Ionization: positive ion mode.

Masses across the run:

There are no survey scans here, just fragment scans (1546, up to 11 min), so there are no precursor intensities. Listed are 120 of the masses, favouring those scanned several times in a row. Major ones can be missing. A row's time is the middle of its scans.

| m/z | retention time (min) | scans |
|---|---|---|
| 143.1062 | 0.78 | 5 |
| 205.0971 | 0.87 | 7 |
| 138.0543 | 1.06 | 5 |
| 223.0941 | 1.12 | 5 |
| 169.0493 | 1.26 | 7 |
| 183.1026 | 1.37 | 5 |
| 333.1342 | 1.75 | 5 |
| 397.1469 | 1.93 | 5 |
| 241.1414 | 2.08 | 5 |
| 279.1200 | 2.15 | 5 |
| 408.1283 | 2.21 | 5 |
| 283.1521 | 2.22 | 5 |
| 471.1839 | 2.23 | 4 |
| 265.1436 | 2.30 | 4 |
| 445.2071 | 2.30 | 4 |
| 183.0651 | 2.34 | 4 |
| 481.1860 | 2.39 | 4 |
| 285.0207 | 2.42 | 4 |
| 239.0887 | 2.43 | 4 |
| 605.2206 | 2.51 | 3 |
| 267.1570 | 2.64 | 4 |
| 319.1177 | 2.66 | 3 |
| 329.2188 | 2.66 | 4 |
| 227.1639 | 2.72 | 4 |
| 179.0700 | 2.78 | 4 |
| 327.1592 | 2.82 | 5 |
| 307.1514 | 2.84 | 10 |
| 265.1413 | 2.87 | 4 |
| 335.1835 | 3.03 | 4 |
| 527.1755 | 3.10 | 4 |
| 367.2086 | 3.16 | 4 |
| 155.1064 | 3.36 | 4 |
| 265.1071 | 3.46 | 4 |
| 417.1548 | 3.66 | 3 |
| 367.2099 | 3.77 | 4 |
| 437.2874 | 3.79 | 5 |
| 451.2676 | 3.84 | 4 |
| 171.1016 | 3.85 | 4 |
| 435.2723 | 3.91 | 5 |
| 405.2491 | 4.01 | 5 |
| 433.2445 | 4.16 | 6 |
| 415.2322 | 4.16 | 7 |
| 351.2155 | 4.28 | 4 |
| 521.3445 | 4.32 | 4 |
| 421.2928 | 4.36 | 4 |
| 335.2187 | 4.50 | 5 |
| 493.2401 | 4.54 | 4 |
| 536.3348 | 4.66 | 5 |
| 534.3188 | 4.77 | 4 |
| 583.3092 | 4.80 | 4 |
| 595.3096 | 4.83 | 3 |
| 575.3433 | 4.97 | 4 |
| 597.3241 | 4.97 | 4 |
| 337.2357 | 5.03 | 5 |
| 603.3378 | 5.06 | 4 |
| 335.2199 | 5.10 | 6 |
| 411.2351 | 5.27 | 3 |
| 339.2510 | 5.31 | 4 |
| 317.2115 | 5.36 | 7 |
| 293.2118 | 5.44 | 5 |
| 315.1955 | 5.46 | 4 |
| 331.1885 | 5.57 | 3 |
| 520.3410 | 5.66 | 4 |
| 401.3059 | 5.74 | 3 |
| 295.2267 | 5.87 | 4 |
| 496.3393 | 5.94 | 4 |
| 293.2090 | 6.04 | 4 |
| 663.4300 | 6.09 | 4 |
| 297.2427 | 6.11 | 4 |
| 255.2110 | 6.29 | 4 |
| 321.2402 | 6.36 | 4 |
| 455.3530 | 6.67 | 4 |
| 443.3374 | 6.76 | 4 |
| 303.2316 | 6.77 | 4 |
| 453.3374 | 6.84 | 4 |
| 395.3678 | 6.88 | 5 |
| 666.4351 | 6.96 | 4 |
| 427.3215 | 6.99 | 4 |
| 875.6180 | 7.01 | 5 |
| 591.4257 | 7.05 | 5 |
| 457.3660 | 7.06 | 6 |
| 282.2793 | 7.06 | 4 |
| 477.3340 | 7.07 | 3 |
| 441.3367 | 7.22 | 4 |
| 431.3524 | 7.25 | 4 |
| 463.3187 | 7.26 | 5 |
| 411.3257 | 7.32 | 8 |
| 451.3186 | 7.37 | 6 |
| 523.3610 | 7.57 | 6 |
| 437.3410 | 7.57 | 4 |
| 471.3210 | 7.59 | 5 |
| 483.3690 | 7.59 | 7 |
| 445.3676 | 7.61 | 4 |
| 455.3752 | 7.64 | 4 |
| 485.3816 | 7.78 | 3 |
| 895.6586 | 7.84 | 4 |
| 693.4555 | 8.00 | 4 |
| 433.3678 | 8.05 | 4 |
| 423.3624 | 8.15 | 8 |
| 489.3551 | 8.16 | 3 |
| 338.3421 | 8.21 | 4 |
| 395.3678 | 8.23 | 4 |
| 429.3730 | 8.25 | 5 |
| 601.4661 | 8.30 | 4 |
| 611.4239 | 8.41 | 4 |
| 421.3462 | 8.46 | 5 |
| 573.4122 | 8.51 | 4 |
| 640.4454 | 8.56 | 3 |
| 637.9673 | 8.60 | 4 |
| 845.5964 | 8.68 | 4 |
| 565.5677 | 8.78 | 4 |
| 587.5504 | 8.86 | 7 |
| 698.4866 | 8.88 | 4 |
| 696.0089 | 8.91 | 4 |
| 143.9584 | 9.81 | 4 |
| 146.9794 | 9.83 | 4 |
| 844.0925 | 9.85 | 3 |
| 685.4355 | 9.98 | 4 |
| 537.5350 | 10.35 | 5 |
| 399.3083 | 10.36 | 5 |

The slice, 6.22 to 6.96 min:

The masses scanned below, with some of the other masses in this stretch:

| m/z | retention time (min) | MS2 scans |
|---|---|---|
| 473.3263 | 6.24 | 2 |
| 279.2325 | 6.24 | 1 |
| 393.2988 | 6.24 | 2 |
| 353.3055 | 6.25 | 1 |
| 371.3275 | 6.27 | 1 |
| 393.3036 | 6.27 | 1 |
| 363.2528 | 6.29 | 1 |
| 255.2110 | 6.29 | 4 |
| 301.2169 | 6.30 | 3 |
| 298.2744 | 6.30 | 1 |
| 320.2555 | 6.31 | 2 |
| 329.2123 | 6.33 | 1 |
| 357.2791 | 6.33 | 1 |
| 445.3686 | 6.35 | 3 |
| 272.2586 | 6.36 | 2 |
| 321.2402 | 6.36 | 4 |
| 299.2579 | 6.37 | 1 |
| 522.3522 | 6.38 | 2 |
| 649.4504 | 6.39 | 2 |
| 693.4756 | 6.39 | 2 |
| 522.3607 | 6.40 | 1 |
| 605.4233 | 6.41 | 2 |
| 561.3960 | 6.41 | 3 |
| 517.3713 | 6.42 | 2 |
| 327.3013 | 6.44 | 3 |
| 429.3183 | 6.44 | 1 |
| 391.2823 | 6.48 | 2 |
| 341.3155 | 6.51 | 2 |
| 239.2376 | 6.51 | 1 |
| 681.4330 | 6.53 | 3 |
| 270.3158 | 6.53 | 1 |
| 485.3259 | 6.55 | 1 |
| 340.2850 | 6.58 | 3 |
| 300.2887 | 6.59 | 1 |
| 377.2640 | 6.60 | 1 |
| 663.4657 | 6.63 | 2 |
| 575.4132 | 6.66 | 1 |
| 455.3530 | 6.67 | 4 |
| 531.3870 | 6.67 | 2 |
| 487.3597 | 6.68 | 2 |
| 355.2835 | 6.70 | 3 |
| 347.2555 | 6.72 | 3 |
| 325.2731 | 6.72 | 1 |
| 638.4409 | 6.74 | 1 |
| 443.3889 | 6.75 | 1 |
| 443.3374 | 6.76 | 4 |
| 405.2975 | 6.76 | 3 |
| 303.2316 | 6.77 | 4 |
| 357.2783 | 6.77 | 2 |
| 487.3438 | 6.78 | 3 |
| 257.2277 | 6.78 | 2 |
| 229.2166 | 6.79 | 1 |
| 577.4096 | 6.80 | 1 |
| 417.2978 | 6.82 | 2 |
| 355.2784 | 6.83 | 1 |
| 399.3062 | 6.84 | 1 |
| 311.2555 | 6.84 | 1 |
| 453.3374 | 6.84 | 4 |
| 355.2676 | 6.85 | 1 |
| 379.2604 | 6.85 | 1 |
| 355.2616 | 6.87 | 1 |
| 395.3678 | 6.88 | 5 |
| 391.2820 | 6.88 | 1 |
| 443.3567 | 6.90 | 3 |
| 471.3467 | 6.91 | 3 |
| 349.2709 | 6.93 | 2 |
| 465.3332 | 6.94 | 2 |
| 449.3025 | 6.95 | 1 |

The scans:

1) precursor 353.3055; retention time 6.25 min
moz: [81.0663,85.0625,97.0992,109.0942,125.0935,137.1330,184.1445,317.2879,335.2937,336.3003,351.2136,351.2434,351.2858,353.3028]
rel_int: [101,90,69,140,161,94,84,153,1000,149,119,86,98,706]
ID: Fragment formulas: 335.2937 C22H39O2+, 137.1330 C10H17+. Ion formula C22H41O3+; adduct and structure open.

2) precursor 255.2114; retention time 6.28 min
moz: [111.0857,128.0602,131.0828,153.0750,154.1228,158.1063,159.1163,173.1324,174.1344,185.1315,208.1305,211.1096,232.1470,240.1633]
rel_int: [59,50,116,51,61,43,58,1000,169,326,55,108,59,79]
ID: Ion formula C19H27+; adduct and structure open. May be an in-source fragment.

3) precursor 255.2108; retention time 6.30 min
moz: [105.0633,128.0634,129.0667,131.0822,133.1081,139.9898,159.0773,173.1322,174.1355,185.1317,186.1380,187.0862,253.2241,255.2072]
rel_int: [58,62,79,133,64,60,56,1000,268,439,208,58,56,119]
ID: Ion formula C19H27+; adduct and structure open. May be an in-source fragment.

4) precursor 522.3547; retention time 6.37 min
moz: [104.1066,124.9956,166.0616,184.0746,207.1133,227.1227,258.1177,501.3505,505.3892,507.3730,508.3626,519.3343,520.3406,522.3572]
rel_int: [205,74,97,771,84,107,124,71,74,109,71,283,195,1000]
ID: Fragment formulas: 184.0746 C12H10NO+, 166.0616 C5H13NO3P+, 104.1066 C5H14NO+. Ion formula C26H53NO7P+; adduct and structure open. Class: Glycerophospholipids.

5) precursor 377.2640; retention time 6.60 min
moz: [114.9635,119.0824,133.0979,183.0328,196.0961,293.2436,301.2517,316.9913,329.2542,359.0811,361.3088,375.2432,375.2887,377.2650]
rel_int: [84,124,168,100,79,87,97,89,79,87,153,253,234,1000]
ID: Best ion formula, uncertain: C21H38NaO4+. Another ion of the same compound would help confirm this.

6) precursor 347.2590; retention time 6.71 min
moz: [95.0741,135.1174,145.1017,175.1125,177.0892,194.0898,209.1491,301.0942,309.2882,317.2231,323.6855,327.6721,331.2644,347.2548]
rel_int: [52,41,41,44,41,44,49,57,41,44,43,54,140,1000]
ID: Low-mass fragments fit 145.1017 C11H13+.

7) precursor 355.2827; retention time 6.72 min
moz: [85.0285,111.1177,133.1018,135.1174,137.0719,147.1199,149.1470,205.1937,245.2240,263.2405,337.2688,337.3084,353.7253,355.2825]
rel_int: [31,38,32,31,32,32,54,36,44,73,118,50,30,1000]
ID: Ion formula C21H39O4+; adduct and structure open. This scan alone may not settle the call.

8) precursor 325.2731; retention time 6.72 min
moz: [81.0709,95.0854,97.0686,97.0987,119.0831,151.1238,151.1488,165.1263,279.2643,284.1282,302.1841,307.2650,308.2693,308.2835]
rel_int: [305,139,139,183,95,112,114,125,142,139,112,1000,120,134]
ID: Peaks explained: 165.1263 C11H17O+, 151.1488 C11H19+, 95.0854 C7H11+. Best ion formula, uncertain: C20H37O3+.

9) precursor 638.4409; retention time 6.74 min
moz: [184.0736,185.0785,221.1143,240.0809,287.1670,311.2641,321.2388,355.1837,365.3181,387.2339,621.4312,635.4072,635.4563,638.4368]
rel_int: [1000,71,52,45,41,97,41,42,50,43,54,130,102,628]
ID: A weak lead: PS O-26:0, C32H64NO9P, [M+H]+. This scan alone may not settle the call.

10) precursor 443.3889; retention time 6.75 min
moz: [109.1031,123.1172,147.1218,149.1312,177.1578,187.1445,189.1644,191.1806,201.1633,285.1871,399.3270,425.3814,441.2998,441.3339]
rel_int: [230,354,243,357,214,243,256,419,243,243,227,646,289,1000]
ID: Assigned product ions: 201.1633 C15H21+, 189.1644 C14H21+, 149.1312 C11H17+, 123.1172 C9H15+. Ion formula C30H51O2+; adduct and structure open.

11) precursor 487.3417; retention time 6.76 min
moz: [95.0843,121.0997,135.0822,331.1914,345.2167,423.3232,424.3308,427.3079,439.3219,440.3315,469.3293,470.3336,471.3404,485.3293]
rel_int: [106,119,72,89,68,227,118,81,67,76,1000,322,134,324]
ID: Assigned ions: 469.3293 C30H45O4+, 439.3219 C29H43O3+, 423.3232 C29H43O2+. Likely formula C30H46O5 ([M+H]+, ion C30H47O5+).
Possible structures for C30H46O5 [M+H]+ (probability):
- Quillaic acid, CC1(C)CCC2(C(=O)O)C(O)CC3(C)C(=CCC4C5(C)CCC(O)C(C)(C=O)C5CCC43C)C2C1, p=0.10
- actinidic acid, C=C1CCC2(C(=O)O)CCC3(C)C(=CCC4C5(C)CC(O)C(O)C(C)(CO)C5CCC43C)C2C1C, p=0.08
- 2-Oxopomolic acid, CC1CCC2(C(=O)O)CCC3(C)C(=CCC4C5(C)CC(=O)C(O)C(C)(C)C5CCC43C)C2C1(C)O, p=0.05
- something else, p=0.77

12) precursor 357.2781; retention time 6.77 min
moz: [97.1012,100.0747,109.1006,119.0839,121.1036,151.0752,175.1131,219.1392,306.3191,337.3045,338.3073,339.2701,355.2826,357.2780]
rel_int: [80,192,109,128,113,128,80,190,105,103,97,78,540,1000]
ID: Low-mass fragments fit 109.1006 C8H13+, 97.1012 C7H13+.

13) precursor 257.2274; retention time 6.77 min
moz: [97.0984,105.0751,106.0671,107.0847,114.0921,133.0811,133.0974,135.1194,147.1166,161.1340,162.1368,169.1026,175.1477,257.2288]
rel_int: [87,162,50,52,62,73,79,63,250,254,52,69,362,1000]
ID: Low-mass fragments fit 147.1166 C11H15+, 107.0847 C8H11+.

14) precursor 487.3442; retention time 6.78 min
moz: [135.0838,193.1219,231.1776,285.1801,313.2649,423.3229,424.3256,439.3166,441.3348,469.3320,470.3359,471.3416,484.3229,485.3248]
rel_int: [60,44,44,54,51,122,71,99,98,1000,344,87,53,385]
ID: Fragments: 469.3320 C30H45O4+, 441.3348 C29H45O3+, 193.1219 C12H17O2+. Ion formula C30H47O5+; adduct and structure open.

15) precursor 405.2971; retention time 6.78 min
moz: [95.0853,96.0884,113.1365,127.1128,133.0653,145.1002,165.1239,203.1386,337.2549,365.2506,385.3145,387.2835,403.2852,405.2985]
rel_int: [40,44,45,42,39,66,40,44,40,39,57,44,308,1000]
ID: Low-mass fragments fit 145.1002 C11H13+, 95.0853 C7H11+.

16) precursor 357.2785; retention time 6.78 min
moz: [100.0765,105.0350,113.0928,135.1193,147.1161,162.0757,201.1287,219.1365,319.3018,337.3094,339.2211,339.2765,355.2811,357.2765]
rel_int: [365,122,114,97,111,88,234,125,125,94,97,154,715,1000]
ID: Best ion formula, uncertain: C24H37O2+.

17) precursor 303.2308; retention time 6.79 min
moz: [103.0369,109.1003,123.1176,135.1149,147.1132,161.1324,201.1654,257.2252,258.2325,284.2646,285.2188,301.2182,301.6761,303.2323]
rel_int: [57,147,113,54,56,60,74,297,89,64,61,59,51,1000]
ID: Fragments: 257.2252 C19H29+, 109.1003 C8H13+. Ion formula C20H31O2+; adduct and structure open.

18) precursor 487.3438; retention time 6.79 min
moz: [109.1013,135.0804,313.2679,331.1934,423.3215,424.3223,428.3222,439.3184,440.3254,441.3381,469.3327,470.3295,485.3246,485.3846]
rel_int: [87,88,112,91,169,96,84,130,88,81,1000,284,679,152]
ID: Assigned product ions: 439.3184 C29H43O3+, 135.0804 C9H11O+. Best ion formula, uncertain: C30H47O5+.

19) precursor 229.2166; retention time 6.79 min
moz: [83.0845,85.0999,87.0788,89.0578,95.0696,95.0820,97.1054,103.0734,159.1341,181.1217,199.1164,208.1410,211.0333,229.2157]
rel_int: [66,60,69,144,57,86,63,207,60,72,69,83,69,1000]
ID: Likely formula C14H28O2 ([M+H]+, ion C14H29O2+).

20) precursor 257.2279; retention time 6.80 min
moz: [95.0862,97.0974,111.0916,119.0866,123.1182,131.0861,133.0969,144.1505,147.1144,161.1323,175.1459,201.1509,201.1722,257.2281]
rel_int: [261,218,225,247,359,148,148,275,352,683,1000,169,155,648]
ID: Low-mass fragments fit 161.1323 C12H17+.

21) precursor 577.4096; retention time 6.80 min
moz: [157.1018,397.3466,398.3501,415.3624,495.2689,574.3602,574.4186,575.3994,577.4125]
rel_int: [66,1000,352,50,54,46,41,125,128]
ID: Assigned product ions: 397.3466 C28H45O+, 157.1018 C12H13+. Best ion formula, uncertain: C34H57O7+.
Possible structures for C34H56O7 [M+H]+ (probability):
- CC(C)C(C)CCC(C)C1CCC2C3CC=C4CC(OC5OC(CO)C(O)C(O)C5O)CCC4(C)C3C(=O)CC12C, p=0.05
- CC1CCC2(CC3CC4C5CCC6CC(OC7OC(CO)C(O)C(O)C7O)CCC6(C)C5CCC4(C)C3C2C)OC1, p=0.05
- something else, p=0.90

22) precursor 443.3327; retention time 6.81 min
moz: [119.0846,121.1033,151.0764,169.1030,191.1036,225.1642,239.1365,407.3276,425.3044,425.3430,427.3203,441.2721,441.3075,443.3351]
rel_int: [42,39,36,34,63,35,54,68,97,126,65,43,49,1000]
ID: Best ion formula, uncertain: C23H48NaO6+. Another ion of the same compound would help confirm this.

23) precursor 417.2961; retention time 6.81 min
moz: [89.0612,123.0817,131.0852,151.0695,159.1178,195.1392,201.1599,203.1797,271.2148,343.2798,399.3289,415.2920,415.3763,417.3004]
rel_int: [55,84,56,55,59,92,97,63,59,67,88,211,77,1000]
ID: Low-mass fragments fit 131.0852 C10H11+.

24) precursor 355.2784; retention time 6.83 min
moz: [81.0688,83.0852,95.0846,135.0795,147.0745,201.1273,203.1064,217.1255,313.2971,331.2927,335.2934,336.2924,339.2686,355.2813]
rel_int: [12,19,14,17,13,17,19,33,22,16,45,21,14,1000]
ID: Low-mass fragments fit 95.0846 C7H11+, 83.0852 C6H11+.

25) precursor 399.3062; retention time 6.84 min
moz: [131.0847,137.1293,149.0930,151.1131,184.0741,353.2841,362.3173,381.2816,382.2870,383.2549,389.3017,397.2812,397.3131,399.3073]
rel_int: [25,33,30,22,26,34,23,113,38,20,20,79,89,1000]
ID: Low-mass fragments fit 131.0847 C10H11+.

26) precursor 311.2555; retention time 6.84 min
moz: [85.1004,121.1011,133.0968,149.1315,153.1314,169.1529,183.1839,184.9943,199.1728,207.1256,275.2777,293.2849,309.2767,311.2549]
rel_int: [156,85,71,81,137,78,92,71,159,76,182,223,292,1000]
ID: Best ion formula, uncertain: C17H36NaO3+. Another ion of the same compound would help confirm this.

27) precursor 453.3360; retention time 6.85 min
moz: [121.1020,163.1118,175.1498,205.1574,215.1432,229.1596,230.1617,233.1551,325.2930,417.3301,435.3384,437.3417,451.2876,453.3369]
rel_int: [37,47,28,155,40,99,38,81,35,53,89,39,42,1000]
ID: Assigned product ions: 215.1432 C15H19O+, 205.1574 C14H21O+, 163.1118 C11H15O+. Ion formula C30H45O3+; adduct and structure open.

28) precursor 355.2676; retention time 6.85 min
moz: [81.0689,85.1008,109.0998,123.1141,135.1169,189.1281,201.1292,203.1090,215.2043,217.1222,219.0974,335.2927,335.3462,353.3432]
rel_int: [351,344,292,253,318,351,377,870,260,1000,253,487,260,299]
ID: Low-mass fragments fit 135.1169 C10H15+, 85.1008 C6H13+.

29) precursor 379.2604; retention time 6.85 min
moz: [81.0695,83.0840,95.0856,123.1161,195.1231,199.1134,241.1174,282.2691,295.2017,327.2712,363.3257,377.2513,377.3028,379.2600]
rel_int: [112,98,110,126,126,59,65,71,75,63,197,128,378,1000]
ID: Low-mass fragments fit 123.1161 C9H15+, 95.0856 C7H11+, 81.0695 C6H9+.

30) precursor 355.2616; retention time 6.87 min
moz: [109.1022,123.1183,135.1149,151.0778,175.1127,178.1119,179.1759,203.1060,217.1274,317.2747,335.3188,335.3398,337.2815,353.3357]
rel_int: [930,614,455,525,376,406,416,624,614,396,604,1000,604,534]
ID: Best ion formula, uncertain: C24H35O2+. This scan alone may not settle the call.

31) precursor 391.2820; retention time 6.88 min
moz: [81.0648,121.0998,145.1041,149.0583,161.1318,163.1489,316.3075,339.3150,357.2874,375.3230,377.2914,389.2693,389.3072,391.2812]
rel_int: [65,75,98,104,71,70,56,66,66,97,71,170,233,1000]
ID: Low-mass fragments fit 161.1318 C12H17+.

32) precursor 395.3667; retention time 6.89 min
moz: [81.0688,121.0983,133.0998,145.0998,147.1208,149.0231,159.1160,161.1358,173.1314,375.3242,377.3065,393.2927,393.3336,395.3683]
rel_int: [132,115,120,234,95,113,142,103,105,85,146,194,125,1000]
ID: Assigned ions: 173.1314 C13H17+, 159.1160 C12H15+, 81.0688 C6H9+. Best ion formula, uncertain: C29H47+.

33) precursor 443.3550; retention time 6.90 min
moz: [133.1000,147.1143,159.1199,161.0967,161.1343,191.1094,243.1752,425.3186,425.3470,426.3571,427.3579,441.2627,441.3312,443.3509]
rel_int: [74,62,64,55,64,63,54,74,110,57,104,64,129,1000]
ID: No annotation.

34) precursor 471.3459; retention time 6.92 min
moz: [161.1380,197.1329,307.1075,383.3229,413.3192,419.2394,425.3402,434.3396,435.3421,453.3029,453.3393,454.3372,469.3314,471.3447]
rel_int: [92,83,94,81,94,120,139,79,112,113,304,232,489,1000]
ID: Assigned ions: 425.3402 C29H45O2+, 197.1329 C15H17+. Ion formula C30H47O4+; adduct and structure open.

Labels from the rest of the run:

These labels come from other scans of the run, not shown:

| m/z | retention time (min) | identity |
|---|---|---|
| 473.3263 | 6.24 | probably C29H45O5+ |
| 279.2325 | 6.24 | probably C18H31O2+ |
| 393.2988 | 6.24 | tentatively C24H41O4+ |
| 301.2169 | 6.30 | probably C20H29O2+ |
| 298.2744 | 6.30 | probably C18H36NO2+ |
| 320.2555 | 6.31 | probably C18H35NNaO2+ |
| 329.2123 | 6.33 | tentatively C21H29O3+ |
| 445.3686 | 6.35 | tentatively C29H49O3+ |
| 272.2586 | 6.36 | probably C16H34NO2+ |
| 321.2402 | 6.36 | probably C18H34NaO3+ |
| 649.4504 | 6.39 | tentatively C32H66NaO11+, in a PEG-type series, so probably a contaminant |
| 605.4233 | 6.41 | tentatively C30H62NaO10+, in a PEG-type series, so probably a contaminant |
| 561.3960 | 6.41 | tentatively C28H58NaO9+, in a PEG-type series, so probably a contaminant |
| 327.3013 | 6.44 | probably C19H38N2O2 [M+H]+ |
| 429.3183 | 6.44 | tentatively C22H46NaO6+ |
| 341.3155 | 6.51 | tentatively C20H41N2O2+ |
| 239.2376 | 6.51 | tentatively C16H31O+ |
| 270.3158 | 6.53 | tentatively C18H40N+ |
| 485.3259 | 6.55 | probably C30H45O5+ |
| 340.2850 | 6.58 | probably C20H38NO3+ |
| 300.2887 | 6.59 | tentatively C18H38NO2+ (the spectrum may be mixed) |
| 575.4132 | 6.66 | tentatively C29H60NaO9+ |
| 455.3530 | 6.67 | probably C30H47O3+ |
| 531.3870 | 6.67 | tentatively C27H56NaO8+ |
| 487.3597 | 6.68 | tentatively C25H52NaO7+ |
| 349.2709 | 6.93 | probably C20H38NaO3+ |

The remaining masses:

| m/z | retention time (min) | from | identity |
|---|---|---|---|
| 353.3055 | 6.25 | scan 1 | C22H41O3+ |
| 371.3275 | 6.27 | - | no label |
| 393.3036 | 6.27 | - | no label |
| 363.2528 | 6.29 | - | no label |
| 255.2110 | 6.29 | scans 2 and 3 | probably C19H27+ |
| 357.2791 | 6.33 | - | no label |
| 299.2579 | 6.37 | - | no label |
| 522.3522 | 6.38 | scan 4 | C26H53NO7P+ |
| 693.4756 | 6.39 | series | probably a PEG-type polymer or detergent, in a series 44.026 Da apart in neutral mass |
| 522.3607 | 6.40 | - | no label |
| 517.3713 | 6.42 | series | probably a PEG-type polymer or detergent, in a series 44.026 Da apart in neutral mass |
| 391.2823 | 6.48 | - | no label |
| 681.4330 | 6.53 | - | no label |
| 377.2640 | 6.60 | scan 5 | tentatively C21H38NaO4+ |
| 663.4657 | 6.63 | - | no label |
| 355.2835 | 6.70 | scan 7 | probably C21H39O4+ |
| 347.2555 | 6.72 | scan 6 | no label |
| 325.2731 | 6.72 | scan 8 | tentatively C20H37O3+ |
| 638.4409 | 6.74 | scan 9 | tentatively PS O-26:0, C32H64NO9P [M+H]+ |
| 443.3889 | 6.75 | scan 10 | probably C30H51O2+ |
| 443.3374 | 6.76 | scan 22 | tentatively C23H48NaO6+ |
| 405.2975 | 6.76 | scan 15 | no label |
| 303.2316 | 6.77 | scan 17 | probably C20H31O2+ |
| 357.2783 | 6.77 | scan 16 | tentatively C24H37O2+ |
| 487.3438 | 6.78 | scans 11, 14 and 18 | probably C30H46O5 [M+H]+ |
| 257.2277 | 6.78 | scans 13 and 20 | no label |
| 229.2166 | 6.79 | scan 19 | probably C14H28O2 [M+H]+ |
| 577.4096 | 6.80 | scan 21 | tentatively C34H57O7+ |
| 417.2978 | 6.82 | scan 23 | no label |
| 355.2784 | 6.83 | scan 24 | no label |
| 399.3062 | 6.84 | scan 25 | no label |
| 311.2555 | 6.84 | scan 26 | tentatively C17H36NaO3+ |
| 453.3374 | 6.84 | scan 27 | probably C30H45O3+ |
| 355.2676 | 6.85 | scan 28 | no label |
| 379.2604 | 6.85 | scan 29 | no label |
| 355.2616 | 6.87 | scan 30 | tentatively C24H35O2+ |
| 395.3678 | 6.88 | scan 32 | tentatively C29H47+ |
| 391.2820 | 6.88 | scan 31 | no label |
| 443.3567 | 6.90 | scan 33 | no label |
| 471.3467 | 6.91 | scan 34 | probably C30H47O4+ |
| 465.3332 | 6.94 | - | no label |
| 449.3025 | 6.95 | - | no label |